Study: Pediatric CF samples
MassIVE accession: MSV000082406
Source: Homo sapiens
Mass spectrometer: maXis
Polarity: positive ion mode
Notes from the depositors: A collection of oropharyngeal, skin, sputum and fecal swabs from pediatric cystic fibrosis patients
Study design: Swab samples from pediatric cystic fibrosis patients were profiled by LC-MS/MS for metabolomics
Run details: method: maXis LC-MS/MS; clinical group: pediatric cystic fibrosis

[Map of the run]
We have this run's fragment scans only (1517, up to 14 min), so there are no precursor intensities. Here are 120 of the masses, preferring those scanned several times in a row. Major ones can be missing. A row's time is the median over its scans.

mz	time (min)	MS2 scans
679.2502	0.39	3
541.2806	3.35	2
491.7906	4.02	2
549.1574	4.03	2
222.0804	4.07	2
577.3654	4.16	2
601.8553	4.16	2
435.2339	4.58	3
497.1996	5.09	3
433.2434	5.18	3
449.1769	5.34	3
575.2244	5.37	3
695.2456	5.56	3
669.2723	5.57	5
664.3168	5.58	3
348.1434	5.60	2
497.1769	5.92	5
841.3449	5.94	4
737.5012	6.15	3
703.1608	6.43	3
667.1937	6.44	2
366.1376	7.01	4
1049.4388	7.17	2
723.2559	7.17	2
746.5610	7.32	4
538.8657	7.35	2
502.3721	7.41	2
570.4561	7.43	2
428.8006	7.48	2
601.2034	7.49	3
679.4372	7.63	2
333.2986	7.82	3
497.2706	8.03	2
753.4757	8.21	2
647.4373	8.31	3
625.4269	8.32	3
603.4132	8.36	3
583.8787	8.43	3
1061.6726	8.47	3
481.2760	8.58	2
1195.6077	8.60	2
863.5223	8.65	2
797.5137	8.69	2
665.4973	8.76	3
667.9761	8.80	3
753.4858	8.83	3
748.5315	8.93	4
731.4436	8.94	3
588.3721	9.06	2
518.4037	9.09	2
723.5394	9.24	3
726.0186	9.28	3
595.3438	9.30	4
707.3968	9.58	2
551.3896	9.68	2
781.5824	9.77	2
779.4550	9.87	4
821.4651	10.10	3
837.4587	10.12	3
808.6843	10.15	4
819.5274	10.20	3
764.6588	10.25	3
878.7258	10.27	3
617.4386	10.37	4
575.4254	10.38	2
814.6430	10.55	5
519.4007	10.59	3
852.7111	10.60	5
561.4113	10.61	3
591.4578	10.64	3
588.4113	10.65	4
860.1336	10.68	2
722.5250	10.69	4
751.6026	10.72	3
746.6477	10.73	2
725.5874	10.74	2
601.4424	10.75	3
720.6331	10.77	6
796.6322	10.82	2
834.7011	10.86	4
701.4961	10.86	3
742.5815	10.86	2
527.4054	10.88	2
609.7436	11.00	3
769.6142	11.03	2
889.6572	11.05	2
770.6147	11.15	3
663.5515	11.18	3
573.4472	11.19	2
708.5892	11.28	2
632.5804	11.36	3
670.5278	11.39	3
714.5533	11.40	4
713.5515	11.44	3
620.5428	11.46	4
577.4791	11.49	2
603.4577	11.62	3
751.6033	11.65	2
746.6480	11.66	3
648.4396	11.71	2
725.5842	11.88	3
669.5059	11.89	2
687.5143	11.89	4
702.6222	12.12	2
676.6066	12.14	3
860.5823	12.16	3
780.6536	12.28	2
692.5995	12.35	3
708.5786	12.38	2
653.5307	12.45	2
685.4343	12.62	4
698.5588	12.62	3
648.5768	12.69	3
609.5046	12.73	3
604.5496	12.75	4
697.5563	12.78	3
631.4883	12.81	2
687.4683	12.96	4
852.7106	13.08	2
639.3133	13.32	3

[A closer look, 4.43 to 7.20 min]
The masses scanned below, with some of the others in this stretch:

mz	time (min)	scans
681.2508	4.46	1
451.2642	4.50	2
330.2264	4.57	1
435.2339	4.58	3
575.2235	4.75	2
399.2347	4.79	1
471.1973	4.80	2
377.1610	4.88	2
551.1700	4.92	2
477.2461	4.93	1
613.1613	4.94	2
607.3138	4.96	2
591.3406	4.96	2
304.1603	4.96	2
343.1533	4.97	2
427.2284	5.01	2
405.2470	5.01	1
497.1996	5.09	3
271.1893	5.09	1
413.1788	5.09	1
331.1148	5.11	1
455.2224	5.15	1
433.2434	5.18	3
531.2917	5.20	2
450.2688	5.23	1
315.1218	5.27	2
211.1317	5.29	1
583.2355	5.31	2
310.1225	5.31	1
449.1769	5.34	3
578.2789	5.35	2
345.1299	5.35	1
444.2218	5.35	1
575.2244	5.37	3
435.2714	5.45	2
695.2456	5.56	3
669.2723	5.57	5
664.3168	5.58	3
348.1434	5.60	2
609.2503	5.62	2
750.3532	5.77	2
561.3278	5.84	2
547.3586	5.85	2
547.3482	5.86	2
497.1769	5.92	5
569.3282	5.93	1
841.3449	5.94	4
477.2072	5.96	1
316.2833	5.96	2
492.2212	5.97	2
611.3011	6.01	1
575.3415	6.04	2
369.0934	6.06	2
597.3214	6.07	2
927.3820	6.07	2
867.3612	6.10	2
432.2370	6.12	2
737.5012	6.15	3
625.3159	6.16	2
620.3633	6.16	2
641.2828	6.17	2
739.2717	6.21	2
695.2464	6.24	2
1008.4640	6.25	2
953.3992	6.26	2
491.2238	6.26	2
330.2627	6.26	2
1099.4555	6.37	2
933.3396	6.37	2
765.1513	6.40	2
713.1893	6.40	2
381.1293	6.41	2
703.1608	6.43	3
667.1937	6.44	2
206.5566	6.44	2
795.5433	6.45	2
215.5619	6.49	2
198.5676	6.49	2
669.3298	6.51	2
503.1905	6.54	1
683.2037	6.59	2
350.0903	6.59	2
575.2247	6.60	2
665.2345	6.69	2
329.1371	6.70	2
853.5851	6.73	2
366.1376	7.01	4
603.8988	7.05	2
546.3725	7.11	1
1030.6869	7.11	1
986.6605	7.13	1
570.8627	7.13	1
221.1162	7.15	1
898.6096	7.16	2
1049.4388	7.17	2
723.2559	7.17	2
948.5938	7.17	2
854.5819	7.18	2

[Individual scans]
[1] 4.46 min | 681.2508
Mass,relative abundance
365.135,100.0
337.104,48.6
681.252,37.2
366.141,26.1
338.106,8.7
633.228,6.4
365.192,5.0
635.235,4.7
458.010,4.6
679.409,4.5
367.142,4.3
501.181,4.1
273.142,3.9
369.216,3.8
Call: Tentative composition C34H42NaO13+. Another ion of the same compound would help confirm this. (p = 0.71).
Annotated peaks:
- 337.104 = C18H18NaO5+
- 365.135 = C20H22NaO5+
- 365.192 = C18H30NaO6+
- 366.141 = C20H23NaO5+•
- 633.228 = C33H38NaO11+ (loss of CH4O2)
- 681.252 = C34H42NaO13+ precursor

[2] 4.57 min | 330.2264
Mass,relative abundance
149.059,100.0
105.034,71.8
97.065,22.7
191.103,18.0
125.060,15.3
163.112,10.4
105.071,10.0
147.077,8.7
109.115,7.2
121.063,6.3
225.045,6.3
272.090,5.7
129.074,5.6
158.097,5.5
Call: Ion formula C17H32NO5+; adduct and structure open. (p = 0.92).
Annotated peaks:
- 97.065 = C6H9O+
- 105.034 = C7H5O+
- 125.060 = C7H9O2+
- 149.059 = C9H9O2+
- 158.097 = C11H12N+
- 163.112 = C11H15O+

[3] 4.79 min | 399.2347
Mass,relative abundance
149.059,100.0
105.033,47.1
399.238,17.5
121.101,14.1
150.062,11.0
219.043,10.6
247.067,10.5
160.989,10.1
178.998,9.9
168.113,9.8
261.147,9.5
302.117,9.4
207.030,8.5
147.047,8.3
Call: By mass alone: 168.113 C8H14N3O+, 121.101 C9H13+. Formula: undetermined. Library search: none.

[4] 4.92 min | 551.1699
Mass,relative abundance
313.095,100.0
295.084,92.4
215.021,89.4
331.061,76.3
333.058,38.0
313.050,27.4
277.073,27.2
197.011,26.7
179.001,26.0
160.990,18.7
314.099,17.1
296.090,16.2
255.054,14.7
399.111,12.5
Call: Formula: undetermined. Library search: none.

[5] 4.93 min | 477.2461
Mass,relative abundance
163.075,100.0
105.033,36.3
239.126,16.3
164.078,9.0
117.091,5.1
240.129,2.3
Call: Ion formula C26H37O8+; adduct and structure open. (p = 0.99). Likely class: Benzene and substituted derivatives.
Annotated peaks:
- 105.033 = C7H5O+
- 117.091 = C6H13O2+
- 163.075 = C10H11O2+

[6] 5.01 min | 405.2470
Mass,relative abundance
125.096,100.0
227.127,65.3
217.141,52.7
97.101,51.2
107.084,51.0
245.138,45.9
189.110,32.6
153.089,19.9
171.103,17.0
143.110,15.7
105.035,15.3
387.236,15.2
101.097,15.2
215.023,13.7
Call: Tentative composition C20H37O8+. A better scan would help confirm this. (p = 0.80).
Annotated peaks:
- 97.101 = C7H13+
- 101.097 = C6H13O+
- 107.084 = C8H11+
- 125.096 = C8H13O+
- 227.127 = C12H19O4+
- 245.138 = C12H21O5+
- 387.236 = C20H35O7+ (loss of H2O)

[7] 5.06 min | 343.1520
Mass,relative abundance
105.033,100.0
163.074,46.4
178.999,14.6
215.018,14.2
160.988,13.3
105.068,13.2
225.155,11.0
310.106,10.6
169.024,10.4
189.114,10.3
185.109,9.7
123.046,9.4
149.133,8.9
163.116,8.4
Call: Likely Di(propylene glycol) dibenzoate, CC(COCC(C)OC(=O)c1ccccc1)OC(=O)c1ccccc1 or a close isomer (C20H22O5, [M+H]+). (p = 0.74). Likely class: Benzene and substituted derivatives.
Annotated peaks:
- 105.033 = C7H5O+
- 149.133 = C11H17+
- 163.074 = C10H11O2+
Ranked candidates for C20H22O5 [M+H]+:
- 0.43 Di(propylene glycol) dibenzoate, CC(COCC(C)OC(=O)c1ccccc1)OC(=O)c1ccccc1
- 0.12 3-(2-benzoyloxypropoxy)propyl benzoate, CC(COCCCOC(=O)c1ccccc1)OC(=O)c1ccccc1
- 0.07 2-(2-benzoyloxypropoxy)propyl benzoate, CC(COC(=O)c1ccccc1)OCC(C)OC(=O)c1ccccc1
- 0.38 none of these

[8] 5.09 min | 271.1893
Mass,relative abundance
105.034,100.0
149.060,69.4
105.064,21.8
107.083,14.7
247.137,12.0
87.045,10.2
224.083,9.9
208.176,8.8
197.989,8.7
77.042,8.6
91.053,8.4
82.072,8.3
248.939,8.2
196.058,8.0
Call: Tentative composition C15H27O4+. (p = 0.54).
Annotated peaks:
- 105.034 = C7H5O+
- 149.060 = C9H9O2+

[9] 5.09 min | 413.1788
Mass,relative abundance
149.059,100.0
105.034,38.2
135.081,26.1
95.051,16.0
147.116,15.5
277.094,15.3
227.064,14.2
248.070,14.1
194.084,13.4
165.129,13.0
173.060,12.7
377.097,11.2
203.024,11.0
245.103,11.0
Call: Tentative composition C20H29O9+. Another ion of the same compound would help confirm this.

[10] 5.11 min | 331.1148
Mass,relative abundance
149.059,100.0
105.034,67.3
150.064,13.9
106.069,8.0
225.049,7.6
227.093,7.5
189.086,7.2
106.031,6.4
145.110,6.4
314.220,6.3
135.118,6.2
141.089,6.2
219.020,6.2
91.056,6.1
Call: Tentative composition C16H20NaO6+. A better scan would help confirm this. (p = 0.75).
Annotated peaks:
- 105.034 = C7H5O+
- 149.059 = C9H9O2+

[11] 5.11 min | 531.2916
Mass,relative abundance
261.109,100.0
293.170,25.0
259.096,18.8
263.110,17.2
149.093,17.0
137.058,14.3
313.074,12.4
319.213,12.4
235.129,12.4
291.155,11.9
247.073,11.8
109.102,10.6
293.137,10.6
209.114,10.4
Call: Tentative composition C28H44NaO8+. (p = 0.54).
Annotated peaks:
- 137.058 = C6H10NaO2+
- 149.093 = C8H14NaO+
- 209.114 = C10H18NaO3+
- 235.129 = C12H20NaO3+
- 259.096 = C15H15O4+
- 261.109 = C13H18NaO4+
- 263.110 = C9H20NaO7+
- 291.155 = C15H24NaO4+
- 293.137 = C16H21O5+

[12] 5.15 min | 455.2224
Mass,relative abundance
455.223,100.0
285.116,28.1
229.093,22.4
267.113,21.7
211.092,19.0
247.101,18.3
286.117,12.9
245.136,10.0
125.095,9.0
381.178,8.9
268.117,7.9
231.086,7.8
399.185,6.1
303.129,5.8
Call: Tentative composition C21H36NaO9+. Another ion of the same compound would help confirm this.

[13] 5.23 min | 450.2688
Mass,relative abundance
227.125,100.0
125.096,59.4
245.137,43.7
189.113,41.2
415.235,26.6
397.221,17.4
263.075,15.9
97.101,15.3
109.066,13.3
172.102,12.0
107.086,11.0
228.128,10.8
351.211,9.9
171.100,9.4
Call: Tentative composition C21H40NO9+. A better scan would help confirm this.

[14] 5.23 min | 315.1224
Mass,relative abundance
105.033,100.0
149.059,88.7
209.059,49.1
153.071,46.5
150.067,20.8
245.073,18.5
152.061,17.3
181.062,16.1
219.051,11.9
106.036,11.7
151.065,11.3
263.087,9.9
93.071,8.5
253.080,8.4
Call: Likely Diethylene glycol dibenzoate, O=C(OCCOCCOC(=O)c1ccccc1)c1ccccc1 or a close isomer (C18H18O5, [M+H]+). (p = 0.74). Likely class: Benzene and substituted derivatives.
Annotated peaks:
- 105.033 = C7H5O+
- 149.059 = C9H9O2+
- 150.067 = C9H10O2+•
- 152.061 = C12H8+•
- 209.059 = C14H9O2+
Ranked candidates for C18H18O5 [M+H]+:
- 0.43 Diethylene glycol dibenzoate, O=C(OCCOCCOC(=O)c1ccccc1)c1ccccc1
- 0.06 2-[2-(2-benzoyloxyethoxy)ethyl]benzoic acid, O=C(OCCOCCc1ccccc1C(=O)O)c1ccccc1
- 0.51 none of these

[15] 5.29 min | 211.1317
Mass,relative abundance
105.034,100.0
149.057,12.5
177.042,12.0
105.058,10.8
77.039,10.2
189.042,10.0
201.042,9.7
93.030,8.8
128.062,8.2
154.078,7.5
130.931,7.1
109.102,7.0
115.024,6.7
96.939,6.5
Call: Tentative composition C12H19O3+. (p = 0.57).
Annotated peaks:
- 77.039 = C6H5+
- 105.034 = C7H5O+
- 109.102 = C8H13+

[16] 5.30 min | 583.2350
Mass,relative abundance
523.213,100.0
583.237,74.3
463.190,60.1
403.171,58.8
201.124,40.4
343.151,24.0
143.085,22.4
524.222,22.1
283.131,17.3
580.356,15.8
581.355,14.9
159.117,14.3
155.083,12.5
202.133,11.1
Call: Tentative composition C26H40NaO13+. (p = 0.58).
Annotated peaks:
- 143.085 = C11H11+
- 159.117 = C12H15+
- 201.124 = C12H18NaO+
- 343.151 = C18H24NaO5+
- 403.171 = C20H28NaO7+
- 523.213 = C24H36NaO11+ (loss of C2H4O2)
- 583.237 = C26H40NaO13+ precursor

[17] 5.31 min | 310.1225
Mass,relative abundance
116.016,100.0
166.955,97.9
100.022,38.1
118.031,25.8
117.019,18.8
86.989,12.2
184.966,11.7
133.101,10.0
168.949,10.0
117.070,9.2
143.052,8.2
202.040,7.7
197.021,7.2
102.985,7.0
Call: By mass alone: 133.101 C10H13+, 117.070 C9H9+. Formula: undetermined. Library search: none.

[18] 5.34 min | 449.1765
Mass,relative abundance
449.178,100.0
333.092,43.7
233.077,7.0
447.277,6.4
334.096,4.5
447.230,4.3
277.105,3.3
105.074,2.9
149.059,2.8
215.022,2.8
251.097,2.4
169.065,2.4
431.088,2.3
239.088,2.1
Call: Tentative composition C21H30NaO9+. (p = 0.90).
Annotated peaks:
- 149.059 = C9H9O2+
- 169.065 = C12H9O+
- 233.077 = C11H14NaO4+
- 239.088 = C10H16NaO5+
- 333.092 = C15H18NaO7+
- 449.178 = C21H30NaO9+ precursor

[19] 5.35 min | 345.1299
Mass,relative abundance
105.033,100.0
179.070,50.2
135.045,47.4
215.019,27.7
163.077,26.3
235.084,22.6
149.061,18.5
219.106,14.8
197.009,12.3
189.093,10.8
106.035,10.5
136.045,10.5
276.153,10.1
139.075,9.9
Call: By mass alone: 139.075 C8H11O2+. Formula: undetermined. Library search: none.

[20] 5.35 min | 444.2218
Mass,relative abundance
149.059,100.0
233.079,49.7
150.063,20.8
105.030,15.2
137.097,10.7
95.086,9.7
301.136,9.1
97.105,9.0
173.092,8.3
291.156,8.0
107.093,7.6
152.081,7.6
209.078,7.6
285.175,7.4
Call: Tentative composition C21H34NO9+. A better scan would help confirm this. (p = 0.72).
Annotated peaks:
- 95.086 = C7H11+
- 149.059 = C9H9O2+
- 233.079 = C13H13O4+

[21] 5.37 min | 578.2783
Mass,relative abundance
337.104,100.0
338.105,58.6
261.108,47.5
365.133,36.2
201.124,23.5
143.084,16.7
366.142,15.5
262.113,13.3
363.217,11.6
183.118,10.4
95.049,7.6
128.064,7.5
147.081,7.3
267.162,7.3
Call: Tentative composition C26H44NO13+. Another ion of the same compound would help confirm this.

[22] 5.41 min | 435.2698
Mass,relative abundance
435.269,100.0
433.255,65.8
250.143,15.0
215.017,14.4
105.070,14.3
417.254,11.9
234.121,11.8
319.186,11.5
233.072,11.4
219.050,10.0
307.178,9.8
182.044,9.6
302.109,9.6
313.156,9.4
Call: By mass alone: 105.070 C8H9+. Formula: undetermined. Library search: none.

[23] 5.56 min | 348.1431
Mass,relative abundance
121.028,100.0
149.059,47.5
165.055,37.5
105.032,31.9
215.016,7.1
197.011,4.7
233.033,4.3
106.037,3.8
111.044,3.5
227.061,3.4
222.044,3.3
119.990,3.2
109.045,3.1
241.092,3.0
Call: Ion C18H22NO6+, likely [M+NH4]+ of C18H18O6; structure open. (p = 0.94).
Annotated peaks:
- 105.032 = C7H5O+
- 121.028 = C7H5O2+
- 149.059 = C9H9O2+
- 165.055 = C9H9O3+
Ranked candidates for C18H18O6 [M+NH4]+:
- 0.07 O=C(OCCOCCOC(=O)c1ccccc1O)c1ccccc1 (in silico)
- 0.07 O=C(OCCOCCOC(=O)c1ccc(O)cc1)c1ccccc1 (in silico)
- 0.86 none of these

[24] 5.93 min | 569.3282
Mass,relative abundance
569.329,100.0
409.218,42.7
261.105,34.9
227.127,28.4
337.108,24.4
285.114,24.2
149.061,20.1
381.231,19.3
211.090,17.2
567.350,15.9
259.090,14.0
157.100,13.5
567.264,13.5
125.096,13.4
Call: By mass alone: 157.100 C12H13+, 125.096 C8H13O+. Formula: undetermined. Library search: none.

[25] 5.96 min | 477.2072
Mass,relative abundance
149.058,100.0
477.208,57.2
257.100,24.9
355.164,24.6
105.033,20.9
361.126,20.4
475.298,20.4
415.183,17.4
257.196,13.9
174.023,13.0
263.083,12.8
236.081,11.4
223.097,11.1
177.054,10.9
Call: Formula: undetermined. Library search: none.

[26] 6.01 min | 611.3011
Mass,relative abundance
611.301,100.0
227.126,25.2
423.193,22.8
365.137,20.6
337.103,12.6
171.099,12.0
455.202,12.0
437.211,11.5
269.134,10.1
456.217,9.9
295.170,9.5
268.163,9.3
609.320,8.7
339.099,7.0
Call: Ion formula C29H48NaO12+; adduct and structure open. A better scan would help confirm this.

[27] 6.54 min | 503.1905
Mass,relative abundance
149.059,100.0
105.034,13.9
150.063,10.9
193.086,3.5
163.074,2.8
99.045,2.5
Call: Ion formula C26H31O10+; adduct and structure open. (p = 0.99).
Annotated peaks:
- 105.034 = C7H5O+
- 149.059 = C9H9O2+

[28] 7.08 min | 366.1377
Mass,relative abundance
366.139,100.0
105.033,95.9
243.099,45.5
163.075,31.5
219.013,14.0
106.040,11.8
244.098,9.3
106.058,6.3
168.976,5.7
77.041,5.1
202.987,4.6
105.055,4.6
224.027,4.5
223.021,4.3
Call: Tentative composition C14H24NO10+. May be an in-source fragment. (p = 0.52).
Annotated peaks:
- 105.033 = C7H5O+
- 105.055 = C4H9O3+
- 163.075 = C10H11O2+
- 219.013 = C7H7O8+
- 366.139 = C14H24NO10+ precursor

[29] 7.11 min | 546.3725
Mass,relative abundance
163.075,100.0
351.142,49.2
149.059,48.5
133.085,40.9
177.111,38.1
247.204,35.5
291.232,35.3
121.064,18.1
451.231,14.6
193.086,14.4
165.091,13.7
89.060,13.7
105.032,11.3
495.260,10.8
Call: Formula: undetermined. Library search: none.

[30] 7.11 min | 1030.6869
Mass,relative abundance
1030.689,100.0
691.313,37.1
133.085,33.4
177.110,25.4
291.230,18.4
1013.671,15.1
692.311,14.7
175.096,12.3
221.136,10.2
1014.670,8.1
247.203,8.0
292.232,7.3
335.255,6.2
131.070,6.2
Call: By mass alone: 131.070 C6H11O3+. Formula: undetermined. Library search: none.

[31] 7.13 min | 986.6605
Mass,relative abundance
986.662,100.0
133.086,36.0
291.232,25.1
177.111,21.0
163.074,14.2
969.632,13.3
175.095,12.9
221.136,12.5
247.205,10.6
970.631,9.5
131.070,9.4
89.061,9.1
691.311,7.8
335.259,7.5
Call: Tentative composition C49H96NO18+. A better scan would help confirm this. (p = 0.82).
Annotated peaks:
- 131.070 = C6H11O3+
- 133.086 = C6H13O3+
- 247.205 = C17H27O+
- 291.232 = C19H31O2+
- 335.259 = C21H35O3+
- 969.632 = C49H93O18+ (loss of NH3)
- 970.631 = C48H92NO18+ (loss of CH4)
- 986.662 = C49H96NO18+ precursor

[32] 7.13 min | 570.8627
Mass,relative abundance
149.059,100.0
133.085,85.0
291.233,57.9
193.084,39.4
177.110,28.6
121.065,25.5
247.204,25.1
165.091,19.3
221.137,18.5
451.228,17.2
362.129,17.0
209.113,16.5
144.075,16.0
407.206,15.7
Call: By mass alone: 121.065 C8H9O+. Formula: undetermined. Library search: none.

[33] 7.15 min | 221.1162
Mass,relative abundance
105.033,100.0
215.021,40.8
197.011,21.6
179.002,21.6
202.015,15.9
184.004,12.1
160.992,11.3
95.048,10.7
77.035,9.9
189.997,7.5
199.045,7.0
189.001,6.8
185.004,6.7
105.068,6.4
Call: Ion C13H17O3+, likely [M+H]+ of C13H16O3; structure open. Some main peaks are unassigned, so the spectrum may be mixed.

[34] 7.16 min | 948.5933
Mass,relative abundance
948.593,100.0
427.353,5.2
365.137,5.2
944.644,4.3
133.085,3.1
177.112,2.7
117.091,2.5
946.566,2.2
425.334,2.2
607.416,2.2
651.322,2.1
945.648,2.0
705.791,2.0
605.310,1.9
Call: By mass alone: 117.091 C6H13O2+. Formula: undetermined. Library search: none.

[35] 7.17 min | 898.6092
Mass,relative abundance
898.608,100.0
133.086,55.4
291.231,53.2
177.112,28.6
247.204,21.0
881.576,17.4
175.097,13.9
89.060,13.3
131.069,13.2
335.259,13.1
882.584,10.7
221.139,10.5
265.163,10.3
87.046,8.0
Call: [M+NH4]+ of C45H84O16; best candidate, uncertain: CCCCCCCCCc1ccc(OCCOCCOCCOCCOCCOCCOCCOCCOCCOCCOCCOCCOCCOCCOCCO)cc1. A better scan would help confirm this. (p = 0.62).
Annotated peaks:
- 89.060 = C4H9O2+
- 131.069 = C6H11O3+
- 133.086 = C6H13O3+
- 177.112 = C8H17O4+
- 221.139 = C10H21O5+
- 247.204 = C17H27O+
- 265.163 = C12H25O6+
- 291.231 = C19H31O2+
- 335.259 = C21H35O3+
- 898.608 = C45H88NO16+ precursor
Ranked candidates for C45H84O16 [M+NH4]+:
- 0.62 CCCCCCCCCc1ccc(OCCOCCOCCOCCOCCOCCOCCOCCOCCOCCOCCOCCOCCOCCOCCO)cc1
- 0.38 none of these

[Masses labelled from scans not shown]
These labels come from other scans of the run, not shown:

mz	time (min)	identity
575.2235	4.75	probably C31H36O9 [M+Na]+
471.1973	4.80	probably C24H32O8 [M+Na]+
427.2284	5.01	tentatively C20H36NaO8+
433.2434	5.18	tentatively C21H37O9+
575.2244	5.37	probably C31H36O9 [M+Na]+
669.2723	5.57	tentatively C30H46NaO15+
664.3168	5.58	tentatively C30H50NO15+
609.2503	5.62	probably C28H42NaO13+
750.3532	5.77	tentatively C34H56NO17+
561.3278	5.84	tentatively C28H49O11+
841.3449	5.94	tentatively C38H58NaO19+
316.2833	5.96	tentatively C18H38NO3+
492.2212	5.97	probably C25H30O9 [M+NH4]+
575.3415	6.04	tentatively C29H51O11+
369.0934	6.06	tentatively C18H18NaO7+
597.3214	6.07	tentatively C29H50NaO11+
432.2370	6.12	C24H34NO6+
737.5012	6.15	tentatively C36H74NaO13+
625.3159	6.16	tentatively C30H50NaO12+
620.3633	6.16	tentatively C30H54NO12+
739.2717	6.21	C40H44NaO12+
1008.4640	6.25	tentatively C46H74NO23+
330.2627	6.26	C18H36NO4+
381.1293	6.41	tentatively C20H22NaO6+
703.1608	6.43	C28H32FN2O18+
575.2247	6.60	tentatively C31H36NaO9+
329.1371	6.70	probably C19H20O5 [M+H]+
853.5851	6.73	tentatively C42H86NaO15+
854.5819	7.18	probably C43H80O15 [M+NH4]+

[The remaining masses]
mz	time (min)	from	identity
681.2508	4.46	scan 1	tentatively C34H42NaO13+
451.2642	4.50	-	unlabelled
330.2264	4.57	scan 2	C17H32NO5+
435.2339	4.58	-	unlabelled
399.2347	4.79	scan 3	unlabelled
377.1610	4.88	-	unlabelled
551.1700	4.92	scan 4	unlabelled
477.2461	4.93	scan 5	C26H37O8+
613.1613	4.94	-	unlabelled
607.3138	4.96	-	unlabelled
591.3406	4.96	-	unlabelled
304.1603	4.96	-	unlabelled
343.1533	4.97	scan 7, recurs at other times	likely Di(propylene glycol) dibenzoate or an isomer, C20H22O5 [M+H]+, usually a lab contaminant (perhaps background, or a peak's tail)
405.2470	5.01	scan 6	tentatively C20H37O8+
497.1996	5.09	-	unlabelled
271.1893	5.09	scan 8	tentatively C15H27O4+
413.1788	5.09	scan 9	tentatively C20H29O9+
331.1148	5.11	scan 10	tentatively C16H20NaO6+
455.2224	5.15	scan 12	tentatively C21H36NaO9+
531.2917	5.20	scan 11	tentatively C28H44NaO8+
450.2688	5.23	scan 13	tentatively C21H40NO9+
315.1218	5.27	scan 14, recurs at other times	likely Diethylene glycol dibenzoate or an isomer, C18H18O5 [M+H]+, usually a lab contaminant (perhaps background, or a peak's tail)
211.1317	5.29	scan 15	tentatively C12H19O3+
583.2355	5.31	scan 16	tentatively C26H40NaO13+
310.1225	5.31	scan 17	unlabelled
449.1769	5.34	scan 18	tentatively C21H30NaO9+
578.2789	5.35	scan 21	tentatively C26H44NO13+
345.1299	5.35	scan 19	unlabelled
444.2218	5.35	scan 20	tentatively C21H34NO9+
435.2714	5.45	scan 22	unlabelled
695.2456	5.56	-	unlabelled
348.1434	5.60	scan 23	probably C18H18O6 [M+NH4]+
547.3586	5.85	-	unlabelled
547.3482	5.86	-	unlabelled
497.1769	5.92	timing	probably [M+Na]+ of the molecule that gives 492.2212 (C25H30O9)
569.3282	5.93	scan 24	unlabelled
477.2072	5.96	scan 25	unlabelled
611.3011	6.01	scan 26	probably C29H48NaO12+
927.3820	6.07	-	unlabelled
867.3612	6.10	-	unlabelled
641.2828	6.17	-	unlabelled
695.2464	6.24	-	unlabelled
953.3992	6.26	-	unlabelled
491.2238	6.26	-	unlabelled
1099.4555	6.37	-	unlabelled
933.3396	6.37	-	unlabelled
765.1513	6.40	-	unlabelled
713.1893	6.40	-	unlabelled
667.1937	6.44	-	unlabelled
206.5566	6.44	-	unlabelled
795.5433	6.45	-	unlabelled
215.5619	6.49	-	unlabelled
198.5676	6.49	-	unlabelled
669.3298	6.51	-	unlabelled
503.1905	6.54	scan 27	C26H31O10+
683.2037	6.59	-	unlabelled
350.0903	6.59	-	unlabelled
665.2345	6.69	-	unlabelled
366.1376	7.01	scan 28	tentatively C14H24NO10+
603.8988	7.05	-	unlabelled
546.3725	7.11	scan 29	unlabelled
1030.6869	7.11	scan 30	unlabelled
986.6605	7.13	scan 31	tentatively C49H96NO18+
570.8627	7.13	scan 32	unlabelled
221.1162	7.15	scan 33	probably C13H16O3 [M+H]+ (the spectrum may be mixed)
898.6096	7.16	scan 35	tentatively CCCCCCCCCc1ccc(OCCOCCOCCOCCOCCOCCOCCOCCOCCOCCOCCOCCOCCOCCOCCO)cc1, C45H84O16 [M+NH4]+, usually a lab contaminant
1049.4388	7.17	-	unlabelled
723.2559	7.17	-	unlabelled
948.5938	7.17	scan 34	unlabelled

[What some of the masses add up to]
- At 5.97 min, 2 masses probably come from one molecule, C25H30O9: 492.2212 [M+NH4]+ and 497.1769 [M+Na]+.